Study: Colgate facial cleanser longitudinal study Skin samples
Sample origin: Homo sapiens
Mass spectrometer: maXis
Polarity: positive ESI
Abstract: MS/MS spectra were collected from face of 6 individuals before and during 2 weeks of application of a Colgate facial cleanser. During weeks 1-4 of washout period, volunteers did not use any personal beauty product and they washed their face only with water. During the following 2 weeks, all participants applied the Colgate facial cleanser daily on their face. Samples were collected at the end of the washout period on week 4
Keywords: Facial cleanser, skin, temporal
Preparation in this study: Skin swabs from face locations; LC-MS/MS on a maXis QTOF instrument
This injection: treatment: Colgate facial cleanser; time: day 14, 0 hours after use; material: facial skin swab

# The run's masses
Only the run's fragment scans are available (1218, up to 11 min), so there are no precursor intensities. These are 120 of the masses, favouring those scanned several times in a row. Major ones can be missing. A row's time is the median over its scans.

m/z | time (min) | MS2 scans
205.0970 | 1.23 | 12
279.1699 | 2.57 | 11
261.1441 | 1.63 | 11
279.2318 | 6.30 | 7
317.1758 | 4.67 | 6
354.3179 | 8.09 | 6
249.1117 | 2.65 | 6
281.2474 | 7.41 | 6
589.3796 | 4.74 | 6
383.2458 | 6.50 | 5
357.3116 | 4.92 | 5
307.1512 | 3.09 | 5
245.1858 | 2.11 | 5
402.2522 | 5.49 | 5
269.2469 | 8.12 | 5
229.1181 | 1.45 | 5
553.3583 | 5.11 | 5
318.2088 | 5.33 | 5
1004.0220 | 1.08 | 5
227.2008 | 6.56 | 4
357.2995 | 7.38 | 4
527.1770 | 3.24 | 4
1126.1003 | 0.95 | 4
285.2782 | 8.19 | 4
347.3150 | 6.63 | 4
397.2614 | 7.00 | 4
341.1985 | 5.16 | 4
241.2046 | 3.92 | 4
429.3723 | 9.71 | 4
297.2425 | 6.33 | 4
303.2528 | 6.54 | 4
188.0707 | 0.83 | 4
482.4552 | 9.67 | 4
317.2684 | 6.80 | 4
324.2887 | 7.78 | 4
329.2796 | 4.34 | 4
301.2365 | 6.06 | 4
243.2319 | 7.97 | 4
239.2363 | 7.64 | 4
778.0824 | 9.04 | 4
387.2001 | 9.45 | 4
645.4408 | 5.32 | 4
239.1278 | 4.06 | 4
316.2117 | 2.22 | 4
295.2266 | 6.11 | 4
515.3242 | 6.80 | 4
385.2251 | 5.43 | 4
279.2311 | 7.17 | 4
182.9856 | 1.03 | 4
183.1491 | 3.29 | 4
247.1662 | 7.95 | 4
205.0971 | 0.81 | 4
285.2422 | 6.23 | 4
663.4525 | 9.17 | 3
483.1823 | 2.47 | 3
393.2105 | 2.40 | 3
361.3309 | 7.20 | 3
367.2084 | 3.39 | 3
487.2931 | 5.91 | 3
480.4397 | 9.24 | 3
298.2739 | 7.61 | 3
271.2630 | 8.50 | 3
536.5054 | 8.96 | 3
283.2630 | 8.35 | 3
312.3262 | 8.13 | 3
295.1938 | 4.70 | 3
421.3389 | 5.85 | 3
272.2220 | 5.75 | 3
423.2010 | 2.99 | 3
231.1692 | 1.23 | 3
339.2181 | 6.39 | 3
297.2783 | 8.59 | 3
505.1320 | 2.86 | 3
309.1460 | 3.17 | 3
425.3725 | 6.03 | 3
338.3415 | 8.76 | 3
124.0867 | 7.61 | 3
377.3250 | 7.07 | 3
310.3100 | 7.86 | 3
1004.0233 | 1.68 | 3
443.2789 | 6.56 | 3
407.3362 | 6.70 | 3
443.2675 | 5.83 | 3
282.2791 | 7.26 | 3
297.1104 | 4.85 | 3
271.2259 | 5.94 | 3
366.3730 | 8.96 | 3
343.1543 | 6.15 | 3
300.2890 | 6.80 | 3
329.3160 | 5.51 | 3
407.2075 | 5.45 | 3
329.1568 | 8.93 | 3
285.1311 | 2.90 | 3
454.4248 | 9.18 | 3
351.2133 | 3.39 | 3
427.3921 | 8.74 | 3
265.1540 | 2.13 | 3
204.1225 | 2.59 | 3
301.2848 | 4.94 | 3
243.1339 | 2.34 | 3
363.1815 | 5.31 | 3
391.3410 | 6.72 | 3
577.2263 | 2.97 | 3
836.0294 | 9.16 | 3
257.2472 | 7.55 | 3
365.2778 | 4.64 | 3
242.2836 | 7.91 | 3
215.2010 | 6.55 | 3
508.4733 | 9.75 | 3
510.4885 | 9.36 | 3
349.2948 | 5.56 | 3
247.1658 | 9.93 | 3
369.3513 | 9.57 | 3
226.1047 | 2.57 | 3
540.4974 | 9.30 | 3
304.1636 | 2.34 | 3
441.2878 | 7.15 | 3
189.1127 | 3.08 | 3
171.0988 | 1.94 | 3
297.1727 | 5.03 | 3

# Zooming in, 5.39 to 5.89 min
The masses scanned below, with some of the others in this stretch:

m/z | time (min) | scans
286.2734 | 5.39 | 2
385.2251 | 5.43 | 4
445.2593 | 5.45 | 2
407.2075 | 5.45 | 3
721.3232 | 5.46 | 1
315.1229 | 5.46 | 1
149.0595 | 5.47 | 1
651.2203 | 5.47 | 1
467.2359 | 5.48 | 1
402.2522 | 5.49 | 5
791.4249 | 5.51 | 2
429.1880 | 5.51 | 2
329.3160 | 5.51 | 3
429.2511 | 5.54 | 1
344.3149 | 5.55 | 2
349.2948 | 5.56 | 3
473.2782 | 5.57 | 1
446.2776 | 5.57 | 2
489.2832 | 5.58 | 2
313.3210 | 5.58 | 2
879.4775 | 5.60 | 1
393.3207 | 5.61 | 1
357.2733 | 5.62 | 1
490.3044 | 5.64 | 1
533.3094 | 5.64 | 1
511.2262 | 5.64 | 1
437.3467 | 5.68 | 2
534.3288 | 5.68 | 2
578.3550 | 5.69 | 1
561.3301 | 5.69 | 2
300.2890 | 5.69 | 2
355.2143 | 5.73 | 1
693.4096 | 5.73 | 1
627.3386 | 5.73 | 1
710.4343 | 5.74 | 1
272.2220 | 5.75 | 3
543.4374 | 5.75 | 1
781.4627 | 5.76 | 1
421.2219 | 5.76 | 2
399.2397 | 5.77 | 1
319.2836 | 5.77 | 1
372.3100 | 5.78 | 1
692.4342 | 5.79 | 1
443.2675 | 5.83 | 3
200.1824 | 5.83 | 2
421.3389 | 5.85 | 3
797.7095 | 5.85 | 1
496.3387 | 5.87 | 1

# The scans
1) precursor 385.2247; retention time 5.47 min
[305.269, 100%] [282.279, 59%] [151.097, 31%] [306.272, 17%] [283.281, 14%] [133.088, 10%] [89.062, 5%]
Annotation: [M+H]+ of C17H36O7S; a weak lead is 2-[2-(2-undecoxyethoxy)ethoxy]ethyl hydrogen sulfate, CCCCCCCCCCCOCCOCCOCCOS(=O)(=O)O or something close to it. This scan alone may not settle the call. (p = 0.62)

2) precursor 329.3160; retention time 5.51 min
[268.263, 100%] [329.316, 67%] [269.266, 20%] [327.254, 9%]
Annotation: Likely formula C19H40N2O2 ([M+H]+, ion C19H41N2O2+). This scan alone may not settle the call. (p = 0.90).
Chance of each structure for C19H40N2O2 [M+H]+:
N,N-dimethyl-3-(tetradecanoylamino)propan-1-amine oxide, CCCCCCCCCCCCCC(=O)NCCC[N+](C)(C)[O-], p=0.42
none of these, p=0.58

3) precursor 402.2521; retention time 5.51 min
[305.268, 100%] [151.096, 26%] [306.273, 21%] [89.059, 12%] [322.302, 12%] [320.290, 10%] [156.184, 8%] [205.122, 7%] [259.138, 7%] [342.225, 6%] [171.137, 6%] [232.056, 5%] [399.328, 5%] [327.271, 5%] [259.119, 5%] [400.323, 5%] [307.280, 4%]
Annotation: Appears at about the same time as scan 1, and together they fit one molecule, C17H36O7S, as [M+H]+ there and [M+NH4]+ here. That would make the ion C17H40NO7S+.
Chance of each structure for C17H36O7S [M+NH4]+:
2-[2-(2-undecoxyethoxy)ethoxy]ethyl hydrogen sulfate, CCCCCCCCCCCOCCOCCOCCOS(=O)(=O)O, p=0.47
none of these, p=0.53

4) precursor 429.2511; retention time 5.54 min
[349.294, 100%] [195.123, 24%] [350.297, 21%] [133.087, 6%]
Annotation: Fragment formulas: 349.294 C19H41O5+, 195.123 C8H19O5+. [M+H]+ of C19H40O8S; a weak lead is CCCCCCCCCCCOCCOCCOCCOCCOS(=O)(=O)O or something close to it. (p = 0.54)

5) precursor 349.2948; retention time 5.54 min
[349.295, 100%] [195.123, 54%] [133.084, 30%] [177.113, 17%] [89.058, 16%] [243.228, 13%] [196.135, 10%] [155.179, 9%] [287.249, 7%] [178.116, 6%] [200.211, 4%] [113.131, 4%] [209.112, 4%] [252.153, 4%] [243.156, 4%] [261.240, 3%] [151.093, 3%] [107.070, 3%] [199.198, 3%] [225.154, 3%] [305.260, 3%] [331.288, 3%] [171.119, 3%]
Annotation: Ion formula C19H41O5+; adduct and structure open. This scan alone may not settle the call.

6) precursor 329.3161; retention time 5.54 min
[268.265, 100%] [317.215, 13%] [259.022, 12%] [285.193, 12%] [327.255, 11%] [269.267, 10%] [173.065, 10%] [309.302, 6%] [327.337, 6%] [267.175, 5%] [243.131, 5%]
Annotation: Ion formula probably C19H41N2O2+. (p = 0.61).
Chance of each structure for C19H40N2O2 [M+H]+:
N,N-dimethyl-3-(tetradecanoylamino)propan-1-amine oxide, CCCCCCCCCCCCCC(=O)NCCC[N+](C)(C)[O-], p=0.16
6-(2-hydroxyethylamino)-N-undecylhexanamide, CCCCCCCCCCCNC(=O)CCCCCNCCO, p=0.04
none of these, p=0.80

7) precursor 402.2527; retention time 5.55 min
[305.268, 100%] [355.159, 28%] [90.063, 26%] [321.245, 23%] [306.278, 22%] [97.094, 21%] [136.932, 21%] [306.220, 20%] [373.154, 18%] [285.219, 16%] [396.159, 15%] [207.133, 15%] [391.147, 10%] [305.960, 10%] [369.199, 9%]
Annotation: Comes out with scan 1, and the two masses fit one molecule, C17H36O7S, as [M+H]+ there and [M+NH4]+ here. That would make the ion C17H40NO7S+.

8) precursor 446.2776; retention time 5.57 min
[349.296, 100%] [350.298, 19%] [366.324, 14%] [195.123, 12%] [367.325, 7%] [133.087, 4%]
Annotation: Elutes with scan 4, and together they fit one molecule, C19H40O8S, as [M+H]+ there and [M+NH4]+ here. Fragments: 349.296 C19H41O5+, 195.123 C8H19O5+. [M+NH4]+ of C19H40O8S; a weak lead is CCCCCCCCCCCOCCOCCOCCOCCOS(=O)(=O)O or something close to it. (p = 0.62) Likely class: Organic sulfuric acids and derivatives.

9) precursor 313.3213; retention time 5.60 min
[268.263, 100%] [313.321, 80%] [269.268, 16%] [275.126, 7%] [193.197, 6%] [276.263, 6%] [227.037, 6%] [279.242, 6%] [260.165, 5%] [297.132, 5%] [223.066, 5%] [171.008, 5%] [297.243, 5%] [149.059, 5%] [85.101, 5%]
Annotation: Likely formula C19H40N2O ([M+H]+, ion C19H41N2O+). This scan alone may not settle the call. (p = 0.81).
Chance of each structure for C19H40N2O [M+H]+:
N-[3-(dimethylamino)propyl]tetradecanamide, CCCCCCCCCCCCCC(=O)NCCCN(C)C, p=0.11
none of these, p=0.89

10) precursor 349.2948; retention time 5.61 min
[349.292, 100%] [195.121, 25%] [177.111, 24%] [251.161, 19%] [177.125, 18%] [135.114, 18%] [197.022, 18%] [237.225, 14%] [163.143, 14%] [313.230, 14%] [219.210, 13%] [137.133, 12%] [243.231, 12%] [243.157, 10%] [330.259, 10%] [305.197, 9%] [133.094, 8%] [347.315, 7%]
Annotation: Ion formula C19H41O5+; adduct and structure open. This scan alone may not settle the call.

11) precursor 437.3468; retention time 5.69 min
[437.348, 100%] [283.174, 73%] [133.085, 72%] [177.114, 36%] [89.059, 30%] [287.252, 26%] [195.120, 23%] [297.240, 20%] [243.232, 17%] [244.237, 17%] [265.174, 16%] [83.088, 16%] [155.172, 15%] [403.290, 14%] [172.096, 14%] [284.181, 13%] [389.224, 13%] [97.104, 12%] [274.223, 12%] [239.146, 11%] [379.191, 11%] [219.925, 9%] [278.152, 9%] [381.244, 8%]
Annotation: Assigned ions: 283.174 C12H27O7+, 243.232 C15H31O2+, 133.085 C6H13O3+, 89.059 C4H9O2+. Ion formula probably C23H49O7+.

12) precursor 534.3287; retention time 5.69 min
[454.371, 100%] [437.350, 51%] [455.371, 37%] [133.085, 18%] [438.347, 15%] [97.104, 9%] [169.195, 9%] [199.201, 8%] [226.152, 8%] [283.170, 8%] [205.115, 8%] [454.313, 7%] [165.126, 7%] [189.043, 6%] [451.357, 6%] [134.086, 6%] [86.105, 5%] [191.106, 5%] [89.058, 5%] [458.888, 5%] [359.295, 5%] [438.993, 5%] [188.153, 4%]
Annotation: Peaks explained: 437.350 C23H49O7+, 283.170 C19H23O2+, 191.106 C12H15O2+, 169.195 C12H25+, 165.126 C11H17O+, 133.085 C6H13O3+. Likely formula C23H48O10S ([M+NH4]+, ion C23H52NO10S+).

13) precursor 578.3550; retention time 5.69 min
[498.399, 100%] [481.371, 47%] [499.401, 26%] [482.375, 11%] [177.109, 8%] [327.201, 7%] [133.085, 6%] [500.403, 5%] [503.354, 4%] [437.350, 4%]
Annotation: Peaks explained: 481.371 C25H53O8+, 327.201 C14H31O8+, 133.085 C6H13O3+. Ion formula probably C25H56NO11S+.

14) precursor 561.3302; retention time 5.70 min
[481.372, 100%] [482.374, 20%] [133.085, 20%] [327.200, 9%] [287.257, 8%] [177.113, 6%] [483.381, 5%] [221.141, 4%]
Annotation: Fragment formulas: 481.372 C25H53O8+, 327.200 C14H31O8+, 287.257 C17H35O3+, 133.085 C6H13O3+. [M+H]+ of C25H52O11S; probably CCCCCCCCCCCOCCOCCOCCOCCOCCOCCOCCOS(=O)(=O)O or a near isomer. (p = 0.72)

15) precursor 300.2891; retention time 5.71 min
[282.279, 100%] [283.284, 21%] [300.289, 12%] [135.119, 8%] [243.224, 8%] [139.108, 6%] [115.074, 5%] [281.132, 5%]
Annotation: Likely formula C18H37NO2 ([M+H]+, ion C18H38NO2+). (p = 0.78)

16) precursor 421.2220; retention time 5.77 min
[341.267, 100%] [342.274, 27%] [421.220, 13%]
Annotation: [M+Na]+ of C18H38O7S; probably 2-[2-(2-dodecoxyethoxy)ethoxy]ethyl hydrogen sulfate, CCCCCCCCCCCCOCCOCCOCCOS(=O)(=O)O or a near isomer. (p = 0.72)

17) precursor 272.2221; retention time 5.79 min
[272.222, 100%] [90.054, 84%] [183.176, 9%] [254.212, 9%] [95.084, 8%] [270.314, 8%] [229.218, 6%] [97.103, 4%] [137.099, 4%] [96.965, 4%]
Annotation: Likely formula C15H29NO3 ([M+H]+, ion C15H30NO3+). This scan alone may not settle the call. (p = 0.88).
Chance of each structure for C15H29NO3 [M+H]+:
N-Dodecanoyl-N-methylglycine, CCCCCCCCCCCC(=O)N(C)CC(=O)O, p=0.09
2-(dodecanoylamino)propanoic acid, CCCCCCCCCCCC(=O)NC(C)C(=O)O, p=0.06
none of these, p=0.85

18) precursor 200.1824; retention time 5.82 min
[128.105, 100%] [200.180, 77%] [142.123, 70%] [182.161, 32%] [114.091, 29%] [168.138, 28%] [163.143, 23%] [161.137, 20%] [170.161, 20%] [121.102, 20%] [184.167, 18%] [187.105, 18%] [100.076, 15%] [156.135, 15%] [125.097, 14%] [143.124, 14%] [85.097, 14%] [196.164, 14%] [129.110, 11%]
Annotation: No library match. Formula: undetermined.

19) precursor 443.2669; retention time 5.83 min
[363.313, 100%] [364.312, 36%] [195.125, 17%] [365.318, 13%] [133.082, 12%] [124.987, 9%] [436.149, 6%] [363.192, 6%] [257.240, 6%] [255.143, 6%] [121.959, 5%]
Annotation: Ion formula probably C20H43O8S+. This scan alone may not settle the call.

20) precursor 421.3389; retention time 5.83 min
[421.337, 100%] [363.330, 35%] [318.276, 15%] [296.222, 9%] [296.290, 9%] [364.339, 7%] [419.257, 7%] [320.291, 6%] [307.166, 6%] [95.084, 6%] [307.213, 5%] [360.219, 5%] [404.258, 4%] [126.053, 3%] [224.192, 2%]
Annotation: Peaks explained: 320.291 C19H39NNaO+, 318.276 C19H37NNaO+, 296.222 C17H30NO3+. Ion formula probably C23H46N2NaO3+.

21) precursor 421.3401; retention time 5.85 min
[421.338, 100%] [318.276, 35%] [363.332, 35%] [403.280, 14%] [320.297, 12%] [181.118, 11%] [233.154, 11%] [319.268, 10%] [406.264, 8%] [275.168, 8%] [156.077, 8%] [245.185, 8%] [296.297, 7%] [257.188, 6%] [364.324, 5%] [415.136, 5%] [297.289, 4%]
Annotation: Fragments: 363.332 C21H44N2NaO+, 320.297 C21H38NO+, 318.276 C19H37NNaO+, 297.289 C18H37N2O+, 181.118 C9H18NaO2+. Ion formula probably C23H46N2NaO3+. (p = 0.60).
Chance of each structure for C23H46N2O3 [M+Na]+:
pendecamaine, CCCCCCCCCCCCCCCC(=O)NCCC[N+](C)(C)CC(=O)[O-], p=0.36
none of these, p=0.64

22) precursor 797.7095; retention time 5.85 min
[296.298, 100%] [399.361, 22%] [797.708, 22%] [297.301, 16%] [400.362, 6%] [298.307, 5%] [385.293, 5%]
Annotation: Ion formula probably C46H93N4O6+. This ion alone may not settle the call.

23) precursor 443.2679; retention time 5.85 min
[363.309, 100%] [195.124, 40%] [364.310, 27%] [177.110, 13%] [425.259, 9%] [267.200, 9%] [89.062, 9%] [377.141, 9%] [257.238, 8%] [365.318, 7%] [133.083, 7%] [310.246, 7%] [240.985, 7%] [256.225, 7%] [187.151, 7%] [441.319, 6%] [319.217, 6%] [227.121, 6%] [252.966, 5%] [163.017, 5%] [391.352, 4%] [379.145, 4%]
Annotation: [M+H]+ of C20H42O8S; a weak lead is CCCCCCCCCCCCOCCOCCOCCOCCOS(=O)(=O)O or something close to it. This scan alone may not settle the call. (p = 0.52)

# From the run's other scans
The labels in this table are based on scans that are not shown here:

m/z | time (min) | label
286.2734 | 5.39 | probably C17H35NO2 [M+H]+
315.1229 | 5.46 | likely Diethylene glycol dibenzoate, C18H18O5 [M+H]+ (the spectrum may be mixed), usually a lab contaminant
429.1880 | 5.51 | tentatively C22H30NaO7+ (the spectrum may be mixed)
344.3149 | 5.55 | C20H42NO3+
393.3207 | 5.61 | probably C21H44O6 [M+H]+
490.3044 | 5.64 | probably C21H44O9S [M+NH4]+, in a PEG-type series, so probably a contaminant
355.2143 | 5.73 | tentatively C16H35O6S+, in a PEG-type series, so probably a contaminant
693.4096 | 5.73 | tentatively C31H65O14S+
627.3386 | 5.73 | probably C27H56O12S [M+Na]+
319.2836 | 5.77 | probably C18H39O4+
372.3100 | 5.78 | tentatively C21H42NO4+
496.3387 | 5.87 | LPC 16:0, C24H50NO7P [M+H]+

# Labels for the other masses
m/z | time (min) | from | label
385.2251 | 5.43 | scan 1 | tentatively 2-[2-(2-undecoxyethoxy)ethoxy]ethyl hydrogen sulfate or an isomer, C17H36O7S [M+H]+, usually a lab contaminant
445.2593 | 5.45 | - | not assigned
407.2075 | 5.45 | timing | probably [M+Na]+ of the molecule that gives 385.2251 (C17H36O7S), usually a lab contaminant
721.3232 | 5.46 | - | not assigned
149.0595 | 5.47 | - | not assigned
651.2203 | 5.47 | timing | probably [2M+Na]+ of the molecule that gives 315.1229 (likely Diethylene glycol dibenzoate), usually a lab contaminant
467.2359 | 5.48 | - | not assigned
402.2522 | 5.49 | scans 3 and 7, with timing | probably [M+NH4]+ of the molecule that gives 385.2251 (C17H36O7S), usually a lab contaminant
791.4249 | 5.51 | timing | probably [2M+Na]+ of the molecule that gives 385.2251 (C17H36O7S), usually a lab contaminant
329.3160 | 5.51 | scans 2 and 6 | probably C19H40N2O2 [M+H]+
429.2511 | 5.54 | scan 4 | tentatively CCCCCCCCCCCOCCOCCOCCOCCOS(=O)(=O)O or an isomer, C19H40O8S [M+H]+, usually a lab contaminant
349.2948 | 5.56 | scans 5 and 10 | probably C19H41O5+
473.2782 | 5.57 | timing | probably [M+H]+ of the molecule that gives 490.3044 (C21H44O9S), in a PEG-type series, so probably a contaminant
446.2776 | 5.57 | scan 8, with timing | probably [M+NH4]+ of the molecule that gives 429.2511 (tentatively CCCCCCCCCCCOCCOCCOCCOCCOS(=O)(=O)O or an isomer), usually a lab contaminant
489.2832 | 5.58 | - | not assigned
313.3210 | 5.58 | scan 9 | probably C19H40N2O [M+H]+
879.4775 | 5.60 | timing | probably [2M+Na]+ of the molecule that gives 429.2511 (tentatively CCCCCCCCCCCOCCOCCOCCOCCOS(=O)(=O)O or an isomer), usually a lab contaminant
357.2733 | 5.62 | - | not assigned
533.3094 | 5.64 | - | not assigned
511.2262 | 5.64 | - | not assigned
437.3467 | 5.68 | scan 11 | tentatively C23H49O7+
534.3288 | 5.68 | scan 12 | probably C23H48O10S [M+NH4]+, in a PEG-type series, so probably a contaminant
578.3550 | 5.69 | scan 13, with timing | probably [M+NH4]+ of the molecule that gives 561.3301 (likely CCCCCCCCCCCOCCOCCOCCOCCOCCOCCOCCOS(=O)(=O)O or an isomer), usually a lab contaminant
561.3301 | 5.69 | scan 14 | likely CCCCCCCCCCCOCCOCCOCCOCCOCCOCCOCCOS(=O)(=O)O or an isomer, C25H52O11S [M+H]+, usually a lab contaminant
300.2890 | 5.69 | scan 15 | probably C18H37NO2 [M+H]+
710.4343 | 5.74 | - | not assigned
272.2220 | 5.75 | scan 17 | probably C15H29NO3 [M+H]+
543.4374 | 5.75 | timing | probably [2M+H]+ of the molecule that gives 272.2220 (C15H29NO3)
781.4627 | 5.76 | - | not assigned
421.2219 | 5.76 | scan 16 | likely 2-[2-(2-dodecoxyethoxy)ethoxy]ethyl hydrogen sulfate or an isomer, C18H38O7S [M+Na]+, usually a lab contaminant
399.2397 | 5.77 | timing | probably [M+H]+ of the molecule that gives 421.2219 (C18H38O7S), usually a lab contaminant
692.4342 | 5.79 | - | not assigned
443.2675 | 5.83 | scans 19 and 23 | tentatively CCCCCCCCCCCCOCCOCCOCCOCCOS(=O)(=O)O or an isomer, C20H42O8S [M+H]+, usually a lab contaminant
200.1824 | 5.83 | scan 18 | not assigned
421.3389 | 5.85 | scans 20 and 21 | tentatively C23H46N2NaO3+
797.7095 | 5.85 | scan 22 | tentatively C46H93N4O6+

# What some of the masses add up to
- At 5.43 min, 4 masses probably come from one molecule, tentatively 2-[2-(2-undecoxyethoxy)ethoxy]ethyl hydrogen sulfate or an isomer (C17H36O7S), usually a lab contaminant: 385.2251 [M+H]+, 407.2075 [M+Na]+, 402.2522 [M+NH4]+ and 791.4249 [2M+Na]+.
- At 5.46 min, 2 masses probably come from one molecule, likely Diethylene glycol dibenzoate (C18H18O5), usually a lab contaminant: 315.1229 [M+H]+ and 651.2203 [2M+Na]+.
- At 5.54 min, 3 masses probably come from one molecule, tentatively CCCCCCCCCCCOCCOCCOCCOCCOS(=O)(=O)O or an isomer (C19H40O8S), usually a lab contaminant: 429.2511 [M+H]+, 446.2776 [M+NH4]+ and 879.4775 [2M+Na]+.
- At 5.64 min, 2 masses probably come from one molecule, C21H44O9S, in a PEG-type series, so probably a contaminant: 490.3044 [M+NH4]+ and 473.2782 [M+H]+.
- At 5.69 min, 2 masses probably come from one molecule, likely CCCCCCCCCCCOCCOCCOCCOCCOCCOCCOCCOS(=O)(=O)O or an isomer (C25H52O11S), usually a lab contaminant: 561.3301 [M+H]+ and 578.3550 [M+NH4]+.
- At 5.75 min, 2 masses probably come from one molecule, C15H29NO3: 272.2220 [M+H]+ and 543.4374 [2M+H]+.
- At 5.76 min, 2 masses probably come from one molecule, likely 2-[2-(2-dodecoxyethoxy)ethoxy]ethyl hydrogen sulfate or an isomer (C18H38O7S), usually a lab contaminant: 421.2219 [M+Na]+ and 399.2397 [M+H]+.